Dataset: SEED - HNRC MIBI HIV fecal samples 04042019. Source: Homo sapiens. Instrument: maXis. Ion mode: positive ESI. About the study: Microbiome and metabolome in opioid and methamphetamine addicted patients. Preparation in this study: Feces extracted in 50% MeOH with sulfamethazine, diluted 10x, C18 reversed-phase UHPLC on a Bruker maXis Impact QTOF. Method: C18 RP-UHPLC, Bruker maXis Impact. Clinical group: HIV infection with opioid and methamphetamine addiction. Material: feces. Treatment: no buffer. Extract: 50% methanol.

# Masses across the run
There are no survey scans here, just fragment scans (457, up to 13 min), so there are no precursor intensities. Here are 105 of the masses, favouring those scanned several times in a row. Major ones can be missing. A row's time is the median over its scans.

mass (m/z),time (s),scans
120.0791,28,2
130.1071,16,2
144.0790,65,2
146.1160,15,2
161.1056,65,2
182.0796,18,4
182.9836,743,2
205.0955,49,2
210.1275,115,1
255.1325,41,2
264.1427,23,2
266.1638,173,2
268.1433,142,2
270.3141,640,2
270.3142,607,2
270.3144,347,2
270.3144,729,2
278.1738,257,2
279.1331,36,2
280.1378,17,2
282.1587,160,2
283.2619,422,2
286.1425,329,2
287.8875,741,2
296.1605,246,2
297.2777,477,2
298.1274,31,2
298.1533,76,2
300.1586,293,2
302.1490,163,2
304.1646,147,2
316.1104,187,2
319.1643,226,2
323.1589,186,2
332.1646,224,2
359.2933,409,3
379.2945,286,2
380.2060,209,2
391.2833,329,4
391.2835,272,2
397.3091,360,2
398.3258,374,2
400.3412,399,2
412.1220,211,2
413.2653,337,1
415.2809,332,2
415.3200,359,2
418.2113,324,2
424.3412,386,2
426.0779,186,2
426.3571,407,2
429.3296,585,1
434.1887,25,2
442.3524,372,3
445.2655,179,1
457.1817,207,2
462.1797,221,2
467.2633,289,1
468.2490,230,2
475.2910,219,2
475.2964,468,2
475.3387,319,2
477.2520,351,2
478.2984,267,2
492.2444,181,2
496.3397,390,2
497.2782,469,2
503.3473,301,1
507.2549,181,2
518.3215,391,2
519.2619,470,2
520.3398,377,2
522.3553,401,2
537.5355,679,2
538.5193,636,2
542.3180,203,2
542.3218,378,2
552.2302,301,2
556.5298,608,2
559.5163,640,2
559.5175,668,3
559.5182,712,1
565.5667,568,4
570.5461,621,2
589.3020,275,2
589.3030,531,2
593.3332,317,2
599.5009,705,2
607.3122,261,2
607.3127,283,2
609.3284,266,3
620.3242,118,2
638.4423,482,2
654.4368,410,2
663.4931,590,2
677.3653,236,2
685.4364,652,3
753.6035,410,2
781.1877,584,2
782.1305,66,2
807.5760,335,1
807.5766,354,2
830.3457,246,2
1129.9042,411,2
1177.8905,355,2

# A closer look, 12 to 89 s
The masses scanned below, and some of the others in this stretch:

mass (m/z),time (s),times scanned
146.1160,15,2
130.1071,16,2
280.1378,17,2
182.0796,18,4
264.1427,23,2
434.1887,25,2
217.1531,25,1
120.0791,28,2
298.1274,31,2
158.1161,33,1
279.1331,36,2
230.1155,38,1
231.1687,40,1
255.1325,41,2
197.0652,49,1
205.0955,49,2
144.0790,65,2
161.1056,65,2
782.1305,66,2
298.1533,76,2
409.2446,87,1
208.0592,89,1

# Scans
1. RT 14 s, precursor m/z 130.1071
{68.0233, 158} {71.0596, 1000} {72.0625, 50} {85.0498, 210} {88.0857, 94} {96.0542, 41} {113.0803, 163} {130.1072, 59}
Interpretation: C4H12N5+; most likely C4H11N5 as [M+H]+. No structure assigned. Estimated probability 1.00.
Peaks: 71.0596 = C3H7N2+ (loss of CH5N3); 88.0857 = C3H10N3+ (loss of CH2N2); 113.0803 = C4H9N4+ (loss of NH3); 130.1072 = C4H12N5+ (precursor)

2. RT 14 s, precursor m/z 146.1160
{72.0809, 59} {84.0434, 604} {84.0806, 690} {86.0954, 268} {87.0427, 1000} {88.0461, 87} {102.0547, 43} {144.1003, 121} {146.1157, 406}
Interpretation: [M]+ of C7H16NO2; best candidate, uncertain: Acetylcholine, CC(=O)OCC[N+](C)(C)C. Estimated probability 0.55.
Possible structures for C7H16NO2 [M]+ (probability): Acetylcholine, CC(=O)OCC[N+](C)(C)C (0.55); Deoxycarnitine, C[N+](C)(C)CCCC(=O)O (0.09); none of these (0.36)
Peaks: 72.0809 = C4H10N+ (loss of C3H6O2); 84.0434 = C4H6NO+; 84.0806 = C5H10N+ (loss of C2H6O2); 86.0954 = C5H12N+ (loss of C2H4O2); 87.0427 = C4H7O2+ (loss of C3H9N); 102.0547 = C4H8NO2+ (loss of C3H8); 146.1157 = C7H16NO2+ (precursor)

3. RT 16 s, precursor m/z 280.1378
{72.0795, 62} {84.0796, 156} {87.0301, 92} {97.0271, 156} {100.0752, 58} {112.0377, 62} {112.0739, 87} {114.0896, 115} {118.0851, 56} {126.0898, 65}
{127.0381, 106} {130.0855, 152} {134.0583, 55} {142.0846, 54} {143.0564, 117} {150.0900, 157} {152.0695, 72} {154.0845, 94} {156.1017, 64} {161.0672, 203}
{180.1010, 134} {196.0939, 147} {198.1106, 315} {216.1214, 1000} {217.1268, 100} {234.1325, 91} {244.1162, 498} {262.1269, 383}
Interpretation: C11H22NO7+; most likely C11H21NO7 as [M+H]+. No structure assigned. Estimated probability 0.97. Class: Carboxylic acids and derivatives.
Possible structures for C11H21NO7 [M+H]+ (probability): CC(C)C(NCC(=O)C(O)C(O)C(O)CO)C(=O)O (0.22); N-(1-Deoxy-1-fructosyl)valine, CC(C)C(NCC1(O)OC(CO)C(O)C1O)C(=O)O (0.20); N-(1-deoxy-fructopyranos-1-yl)-valine betaine, CC(C)C(NCC1(O)OCC(O)C(O)C1O)C(=O)O (0.19); CC(C)C(NC(C=O)C(O)C(O)C(O)CO)C(=O)O (0.08); none of these (0.31)
Peaks: 72.0795 = C4H10N+; 84.0796 = C5H10N+ (loss of C6H12O7); 97.0271 = C5H5O2+; 100.0752 = C5H10NO+ (loss of C6H12O6); 112.0377 = C5H6NO2+; 112.0739 = C6H10NO+ (loss of C5H12O6); 114.0896 = C6H12NO+ (loss of C5H10O6); 118.0851 = C5H12NO2+ (loss of C6H10O5); 126.0898 = C7H12NO+ (loss of C4H10O6); 127.0381 = C6H7O3+; 130.0855 = C6H12NO2+ (loss of C5H10O5); 134.0583 = C8H8NO+; 142.0846 = C7H12NO2+ (loss of C4H10O5); 150.0900 = C9H12NO+; 152.0695 = C8H10NO2+; 154.0845 = C8H12NO2+; 156.1017 = C8H14NO2+ (loss of C3H8O5); 180.1010 = C10H14NO2+; 196.0939 = C10H14NO3+; 198.1106 = C10H16NO3+; 216.1214 = C10H18NO4+ (loss of CH2O2 + H2O); 234.1325 = C10H20NO5+ (loss of CH2O2); 244.1162 = C11H18NO5+ (loss of 2 H2O); 262.1269 = C11H20NO6+ (loss of H2O)

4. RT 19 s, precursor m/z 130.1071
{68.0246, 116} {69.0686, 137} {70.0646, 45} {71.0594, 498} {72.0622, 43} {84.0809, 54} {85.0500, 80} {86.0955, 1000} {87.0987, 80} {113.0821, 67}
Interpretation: By mass alone: 71.0594 C3H7N2+, 69.0686 C5H9+. No confident formula. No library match.

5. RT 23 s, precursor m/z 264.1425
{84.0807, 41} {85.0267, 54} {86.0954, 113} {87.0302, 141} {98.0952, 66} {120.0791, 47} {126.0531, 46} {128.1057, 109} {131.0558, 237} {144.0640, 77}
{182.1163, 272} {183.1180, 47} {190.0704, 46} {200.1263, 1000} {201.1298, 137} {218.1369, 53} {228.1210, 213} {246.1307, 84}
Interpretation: C11H22NO6+; most likely C11H21NO6 as [M+H]+. No structure assigned. Estimated probability 0.98.
Possible structures for C11H21NO6 [M+H]+ (probability): CC(C)CC(NCC(=O)C(O)C(O)CO)C(=O)O (0.19); CC(C)CC(NCC1(O)OCC(O)C1O)C(=O)O (in silico) (0.16); none of these (0.65)
Peaks: 84.0807 = C5H10N+ (loss of C6H12O6); 85.0267 = C4H5O2+ (loss of C7H17NO4); 86.0954 = C5H12N+ (loss of C6H10O6); 98.0952 = C6H12N+ (loss of C5H10O6); 120.0791 = C8H10N+; 126.0531 = C6H8NO2+; 128.1057 = C7H14NO+ (loss of C4H8O5); 144.0640 = C6H10NO3+ (loss of C5H12O3); 182.1163 = C10H16NO2+; 190.0704 = C7H12NO5+ (loss of C4H10O); 200.1263 = C10H18NO3+ (loss of CH2O2 + H2O); 218.1369 = C10H20NO4+ (loss of CH2O2); 228.1210 = C11H18NO4+ (loss of 2 H2O); 246.1307 = C11H20NO5+ (loss of H2O)

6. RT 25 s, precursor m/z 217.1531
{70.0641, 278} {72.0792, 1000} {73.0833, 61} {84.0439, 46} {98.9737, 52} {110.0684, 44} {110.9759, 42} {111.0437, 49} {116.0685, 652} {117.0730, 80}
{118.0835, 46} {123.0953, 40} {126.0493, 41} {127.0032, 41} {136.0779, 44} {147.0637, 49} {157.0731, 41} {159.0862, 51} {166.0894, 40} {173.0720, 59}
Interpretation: C10H21N2O3+; most likely C10H20N2O3 as [M+H]+. No structure assigned. Estimated probability 0.94. Class: Carboxylic acids and derivatives.
Possible structures for C10H20N2O3 [M+H]+ (probability): Valylvaline, CC(C)C(N)C(=O)NC(C(=O)O)C(C)C (0.16); none of these (0.84)
Peaks: 70.0641 = C4H8N+ (loss of C6H13NO3); 72.0792 = C4H10N+ (loss of C6H11NO3); 84.0439 = C4H6NO+ (loss of C6H15NO2); 111.0437 = C6H7O2+; 116.0685 = C5H10NO2+ (loss of C5H11NO)

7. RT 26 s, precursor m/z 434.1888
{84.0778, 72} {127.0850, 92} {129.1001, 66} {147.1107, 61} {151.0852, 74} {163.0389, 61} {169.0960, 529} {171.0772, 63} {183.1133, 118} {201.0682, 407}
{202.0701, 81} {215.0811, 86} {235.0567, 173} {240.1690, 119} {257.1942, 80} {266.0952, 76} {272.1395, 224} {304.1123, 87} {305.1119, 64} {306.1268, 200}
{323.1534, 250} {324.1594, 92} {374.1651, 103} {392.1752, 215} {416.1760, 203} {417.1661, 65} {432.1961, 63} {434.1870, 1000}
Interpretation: C17H32N5O4S2+; most likely C17H31N5O4S2 as [M+H]+. No structure assigned. This scan alone may not settle the call. Estimated probability 0.80.
Peaks: 127.0850 = C6H11N2O+; 129.1001 = C6H13N2O+; 147.1107 = C6H15N2O2+; 151.0852 = C8H11N2O+; 169.0960 = C8H13N2O2+; 240.1690 = C12H22N3O2+ (loss of C5H10N2O2S2); 257.1942 = C12H25N4O2+ (loss of C5H7NO2S2); 272.1395 = C12H22N3O2S+ (loss of C5H10N2O2S); 304.1123 = C12H22N3O2S2+ (loss of C5H10N2O2); 305.1119 = C16H21N2S2+; 374.1651 = C15H28N5O2S2+ (loss of C2H4O2); 392.1752 = C15H30N5O3S2+ (loss of C2H2O); 416.1760 = C17H30N5O3S2+ (loss of H2O); 434.1870 = C17H32N5O4S2+ (precursor)

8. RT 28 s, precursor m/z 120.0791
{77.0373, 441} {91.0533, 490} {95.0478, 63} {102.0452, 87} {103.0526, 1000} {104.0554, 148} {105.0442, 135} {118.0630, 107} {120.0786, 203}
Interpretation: Composition C8H10N+; not identified further. Estimated probability 1.00.
Peaks: 77.0373 = C6H5+ (loss of C2H5N); 91.0533 = C7H7+ (loss of CH3N); 103.0526 = C8H7+ (loss of NH3); 120.0786 = C8H10N+ (precursor)

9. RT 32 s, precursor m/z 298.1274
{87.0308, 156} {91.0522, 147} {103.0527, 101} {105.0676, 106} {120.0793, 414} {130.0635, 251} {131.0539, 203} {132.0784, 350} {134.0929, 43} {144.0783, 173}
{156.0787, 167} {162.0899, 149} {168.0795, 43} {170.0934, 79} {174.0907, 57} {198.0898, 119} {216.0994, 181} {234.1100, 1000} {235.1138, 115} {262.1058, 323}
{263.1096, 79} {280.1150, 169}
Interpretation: C14H20NO6+; most likely C14H19NO6 as [M+H]+. No structure assigned. Estimated probability 0.99.
Possible structures for C14H19NO6 [M+H]+ (probability): O=C(O)C(Cc1ccccc1)NCC1(O)OCC(O)C1O (0.28); O=CC(NC(Cc1ccccc1)C(=O)O)C(O)C(O)CO (in silico) (0.05); O=C(O)C(Cc1ccccc1)N=CC(O)C(O)C(O)CO (in silico) (0.03); none of these (0.64)
Peaks: 91.0522 = C7H7+; 103.0527 = C8H7+ (loss of C6H13NO6); 105.0676 = C8H9+ (loss of C6H11NO6); 120.0793 = C8H10N+ (loss of C6H10O6); 130.0635 = C9H8N+ (loss of C5H12O6); 132.0784 = C9H10N+ (loss of C5H10O6); 144.0783 = C10H10N+ (loss of C4H10O6); 156.0787 = C11H10N+; 162.0899 = C10H12NO+ (loss of C4H8O5); 168.0795 = C12H10N+; 170.0934 = C12H12N+; 174.0907 = C11H12NO+ (loss of C3H8O5); 198.0898 = C13H12NO+; 216.0994 = C13H14NO2+; 234.1100 = C13H16NO3+ (loss of CH2O2 + H2O); 262.1058 = C14H16NO4+ (loss of 2 H2O); 280.1150 = C14H18NO5+ (loss of H2O)

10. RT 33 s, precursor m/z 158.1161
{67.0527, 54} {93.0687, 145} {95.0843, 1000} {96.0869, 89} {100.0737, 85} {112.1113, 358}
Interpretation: C8H16NO2+; most likely C8H15NO2 as [M+H]+. No structure assigned. Estimated probability 0.93.
Possible structures for C8H15NO2 [M+H]+ (probability): 2-aminooct-7-enoic acid, C=CCCCCC(N)C(=O)O (0.19); NC(C(=O)O)C1CCCCC1 (0.08); tranexamic acid, NCC1CCC(C(=O)O)CC1 (0.07); none of these (0.66)
Peaks: 67.0527 = C5H7+ (loss of C3H9NO2); 93.0687 = C7H9+; 95.0843 = C7H11+ (loss of CH5NO2); 100.0737 = C5H10NO+ (loss of C3H6O); 112.1113 = C7H14N+ (loss of CH2O2)

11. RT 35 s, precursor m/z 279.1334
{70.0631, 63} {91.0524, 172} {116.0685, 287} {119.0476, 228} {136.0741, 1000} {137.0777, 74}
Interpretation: [M+H]+ of C14H18N2O4. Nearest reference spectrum tyrosyl-proline, NC(Cc1ccc(O)cc1)C(=O)N1CCCC1C(=O)O; the fit is partial, so an isomer is as likely.
Peaks: 70.0631 = C4H8N+; 91.0524 = C7H7+ (loss of C7H12N2O4); 116.0685 = C5H10NO2+ (loss of C9H9NO2); 119.0476 = C8H7O+ (loss of C6H12N2O3); 136.0741 = C8H10NO+ (loss of C6H9NO3)

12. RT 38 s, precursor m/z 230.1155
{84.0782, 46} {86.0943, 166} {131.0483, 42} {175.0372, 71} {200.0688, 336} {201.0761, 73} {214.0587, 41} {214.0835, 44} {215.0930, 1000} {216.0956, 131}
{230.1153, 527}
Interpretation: C14H16NO2+; most likely C14H15NO2 as [M+H]+. No structure assigned. Estimated probability 0.95.
Peaks: 131.0483 = C9H7O+ (loss of C5H9NO); 200.0688 = C12H10NO2+ (loss of C2H6); 214.0835 = C13H12NO2+ (loss of CH4); 230.1153 = C14H16NO2+ (precursor)

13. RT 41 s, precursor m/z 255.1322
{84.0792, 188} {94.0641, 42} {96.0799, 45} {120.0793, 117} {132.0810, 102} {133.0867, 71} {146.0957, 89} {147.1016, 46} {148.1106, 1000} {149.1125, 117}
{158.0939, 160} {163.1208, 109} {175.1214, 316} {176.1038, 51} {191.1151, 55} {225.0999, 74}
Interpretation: C12H19N2O4+; most likely C12H18N2O4 as [M+H]+. No structure assigned. Estimated probability 0.89.
Peaks: 84.0792 = C5H10N+ (loss of C7H9NO4); 94.0641 = C6H8N+ (loss of C6H11NO4); 96.0799 = C6H10N+ (loss of C6H9NO4); 120.0793 = C8H10N+ (loss of C4H9NO4); 146.0957 = C10H12N+ (loss of C2H7NO4); 148.1106 = C10H14N+ (loss of C2H5NO4); 158.0939 = C11H12N+; 163.1208 = C10H15N2+ (loss of C2H4O4); 175.1214 = C11H15N2+ (loss of CH4O4); 176.1038 = C11H14NO+ (loss of CH5NO3); 191.1151 = C11H15N2O+ (loss of CH2O2 + H2O)

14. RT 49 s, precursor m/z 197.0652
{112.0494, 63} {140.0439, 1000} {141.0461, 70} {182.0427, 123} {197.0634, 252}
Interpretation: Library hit: 1,7-dimethyluric acid; C7H8N4O3; [M+H]+; Cn1c(=O)[nH]c2[nH]c(=O)n(C)c2c1=O.
Peaks: 112.0494 = C4H6N3O+ (loss of C3H3NO2); 140.0439 = C5H6N3O2+ (loss of C2H3NO); 197.0634 = C7H9N4O3+ (precursor)

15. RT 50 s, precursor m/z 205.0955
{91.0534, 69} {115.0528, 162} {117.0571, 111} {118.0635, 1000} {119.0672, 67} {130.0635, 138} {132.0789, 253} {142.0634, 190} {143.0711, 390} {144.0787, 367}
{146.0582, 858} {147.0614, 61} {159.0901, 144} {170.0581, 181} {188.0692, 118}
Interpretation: Level 2: Tryptophan | C11H12N2O2 | [M+H]+ | C(N)(Cc1c[nH]c2ccccc12)C(=O)O.
Peaks: 91.0534 = C7H7+ (loss of C4H6N2O2); 115.0528 = C9H7+ (loss of C2H6N2O2); 118.0635 = C8H8N+ (piece *c1c[nH]c2ccccc12); 130.0635 = C9H8N+ indolylmethyl (quinolinium); 132.0789 = C9H10N+ (piece *Cc1c[nH]c2ccccc12); 142.0634 = C10H8N+ (loss of CH5NO2); 144.0787 = C10H10N+ (loss of CH3NO2); 146.0582 = C9H8NO+ (loss of C2H5NO); 159.0901 = C10H11N2+ tryptophan immonium; 170.0581 = C11H8NO+ (loss of H2O + NH3); 188.0692 = C11H10NO2+ (loss of NH3)

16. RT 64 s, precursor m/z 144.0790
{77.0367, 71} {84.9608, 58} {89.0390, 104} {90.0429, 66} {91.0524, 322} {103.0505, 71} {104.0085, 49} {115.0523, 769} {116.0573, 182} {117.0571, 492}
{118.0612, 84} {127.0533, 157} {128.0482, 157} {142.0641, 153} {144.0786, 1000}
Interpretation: Composition C10H10N+; not identified further. Estimated probability 1.00. Class: Indoles and derivatives.
Peaks: 77.0367 = C6H5+ (loss of C4H5N); 89.0390 = C7H5+ (loss of C3H5N); 91.0524 = C7H7+ (loss of C3H3N); 115.0523 = C9H7+ (loss of CH3N); 127.0533 = C10H7+ (loss of NH3); 128.0482 = C9H6N+ (loss of CH4); 144.0786 = C10H10N+ (precursor)

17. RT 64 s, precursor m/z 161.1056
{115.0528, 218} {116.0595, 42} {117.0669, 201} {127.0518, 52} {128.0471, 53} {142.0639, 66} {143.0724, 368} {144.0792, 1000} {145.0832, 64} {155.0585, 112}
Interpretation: Mass differences fit NH3 to 144.0792. Candidate ion formulas, none certain: C10H13N2+ 0.98. If right, neutral C10H12N2, [M+H]+. If C10H13N2+: fragment formulas: 144.0792 C10H10N+, 115.0528 C9H7+. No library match.

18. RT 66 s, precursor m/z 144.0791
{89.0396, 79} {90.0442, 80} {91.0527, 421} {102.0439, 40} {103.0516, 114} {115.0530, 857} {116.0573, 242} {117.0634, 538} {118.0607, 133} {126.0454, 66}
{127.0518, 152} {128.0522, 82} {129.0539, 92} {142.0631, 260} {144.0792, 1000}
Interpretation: Composition C10H10N+; not identified further. Estimated probability 1.00. Class: Indoles and derivatives.
Peaks: 91.0527 = C7H7+ (loss of C3H3N); 115.0530 = C9H7+ (loss of CH3N); 127.0518 = C10H7+ (loss of NH3); 144.0792 = C10H10N+ (precursor)

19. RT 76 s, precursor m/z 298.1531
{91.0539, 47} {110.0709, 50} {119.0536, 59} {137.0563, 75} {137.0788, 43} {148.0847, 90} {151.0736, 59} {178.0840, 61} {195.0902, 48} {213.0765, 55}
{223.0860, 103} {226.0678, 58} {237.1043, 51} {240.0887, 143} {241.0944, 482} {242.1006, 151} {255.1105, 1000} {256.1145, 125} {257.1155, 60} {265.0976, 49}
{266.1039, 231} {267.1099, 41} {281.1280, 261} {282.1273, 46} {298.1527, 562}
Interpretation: C17H20N3O2+; most likely C17H19N3O2 as [M+H]+. No structure assigned. Estimated probability 0.79.
Peaks: 91.0539 = C7H7+; 110.0709 = C5H8N3+ (loss of C12H12O2); 148.0847 = C8H10N3+ (loss of C9H10O2); 151.0736 = C9H11O2+ (loss of C8H9N3); 178.0840 = C10H12NO2+ (loss of C7H8N2); 195.0902 = C13H11N2+ (loss of C4H9NO2); 223.0860 = C14H11N2O+ (loss of C3H9NO); 241.0944 = C14H13N2O2+ (loss of C3H7N); 255.1105 = C15H15N2O2+ (loss of C2H5N); 281.1280 = C17H17N2O2+ (loss of NH3); 298.1527 = C17H20N3O2+ (precursor)

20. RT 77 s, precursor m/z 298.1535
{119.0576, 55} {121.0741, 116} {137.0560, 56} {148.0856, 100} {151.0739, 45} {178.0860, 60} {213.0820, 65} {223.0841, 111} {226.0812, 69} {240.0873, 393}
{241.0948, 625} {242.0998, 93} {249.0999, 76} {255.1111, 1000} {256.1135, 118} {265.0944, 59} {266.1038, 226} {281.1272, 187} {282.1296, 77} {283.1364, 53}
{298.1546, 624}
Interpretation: C17H20N3O2+; most likely C17H19N3O2 as [M+H]+. No structure assigned. Estimated probability 0.79.
Peaks: 121.0741 = C7H9N2+ (loss of C10H11NO2); 148.0856 = C8H10N3+ (loss of C9H10O2); 151.0739 = C9H11O2+ (loss of C8H9N3); 178.0860 = C10H12NO2+ (loss of C7H8N2); 223.0841 = C14H11N2O+ (loss of C3H9NO); 241.0948 = C14H13N2O2+ (loss of C3H7N); 249.0999 = C16H13N2O+; 255.1111 = C15H15N2O2+ (loss of C2H5N); 281.1272 = C17H17N2O2+ (loss of NH3); 298.1546 = C17H20N3O2+ (precursor)

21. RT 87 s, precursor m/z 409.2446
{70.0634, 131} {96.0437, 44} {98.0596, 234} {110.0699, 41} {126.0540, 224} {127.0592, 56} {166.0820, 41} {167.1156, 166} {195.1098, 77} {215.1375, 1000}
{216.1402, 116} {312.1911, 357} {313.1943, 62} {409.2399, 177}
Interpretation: C20H33N4O5+; most likely C20H32N4O5 as [M+H]+. No structure assigned. Estimated probability 0.97.
Possible structures for C20H32N4O5 [M+H]+ (probability): CC(C)C(NC(=O)C1CCCN1C(=O)C1CCCN1C(=O)C1CCCN1)C(=O)O (in silico) (0.22); none of these (0.78)
Peaks: 70.0634 = C4H8N+; 96.0437 = C5H6NO+; 98.0596 = C5H8NO+; 110.0699 = C5H8N3+; 126.0540 = C6H8NO2+; 167.1156 = C9H15N2O+; 195.1098 = C10H15N2O2+; 215.1375 = C10H19N2O3+ (loss of C10H14N2O2); 409.2399 = C20H33N4O5+ (precursor)

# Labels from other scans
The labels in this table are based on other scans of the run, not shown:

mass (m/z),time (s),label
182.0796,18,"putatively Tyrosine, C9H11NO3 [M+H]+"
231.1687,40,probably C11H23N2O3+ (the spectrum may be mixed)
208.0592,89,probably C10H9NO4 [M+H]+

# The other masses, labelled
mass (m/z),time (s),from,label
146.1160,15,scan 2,"tentatively Acetylcholine, C7H16NO2 [M]+"
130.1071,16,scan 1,probably C4H11N5 [M+H]+
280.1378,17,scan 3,probably C11H21NO7 [M+H]+
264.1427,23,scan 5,probably C11H21NO6 [M+H]+
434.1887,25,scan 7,probably C17H31N5O4S2 [M+H]+
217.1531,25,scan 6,probably C10H20N2O3 [M+H]+
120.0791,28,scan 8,C8H10N+
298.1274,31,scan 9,probably C14H19NO6 [M+H]+
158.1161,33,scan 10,probably C8H15NO2 [M+H]+
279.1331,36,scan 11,"tentatively tyrosyl-proline or an isomer, C14H18N2O4 [M+H]+"
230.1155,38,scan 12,probably C14H15NO2 [M+H]+
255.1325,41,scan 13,probably C12H18N2O4 [M+H]+
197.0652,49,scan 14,"putatively 1,7-dimethyluric acid, C7H8N4O3 [M+H]+"
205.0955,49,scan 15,"putatively Tryptophan, C11H12N2O2 [M+H]+"
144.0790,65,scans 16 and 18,C10H10N+
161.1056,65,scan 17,no label
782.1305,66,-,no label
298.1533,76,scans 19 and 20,probably C17H19N3O2 [M+H]+
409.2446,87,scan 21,probably C20H32N4O5 [M+H]+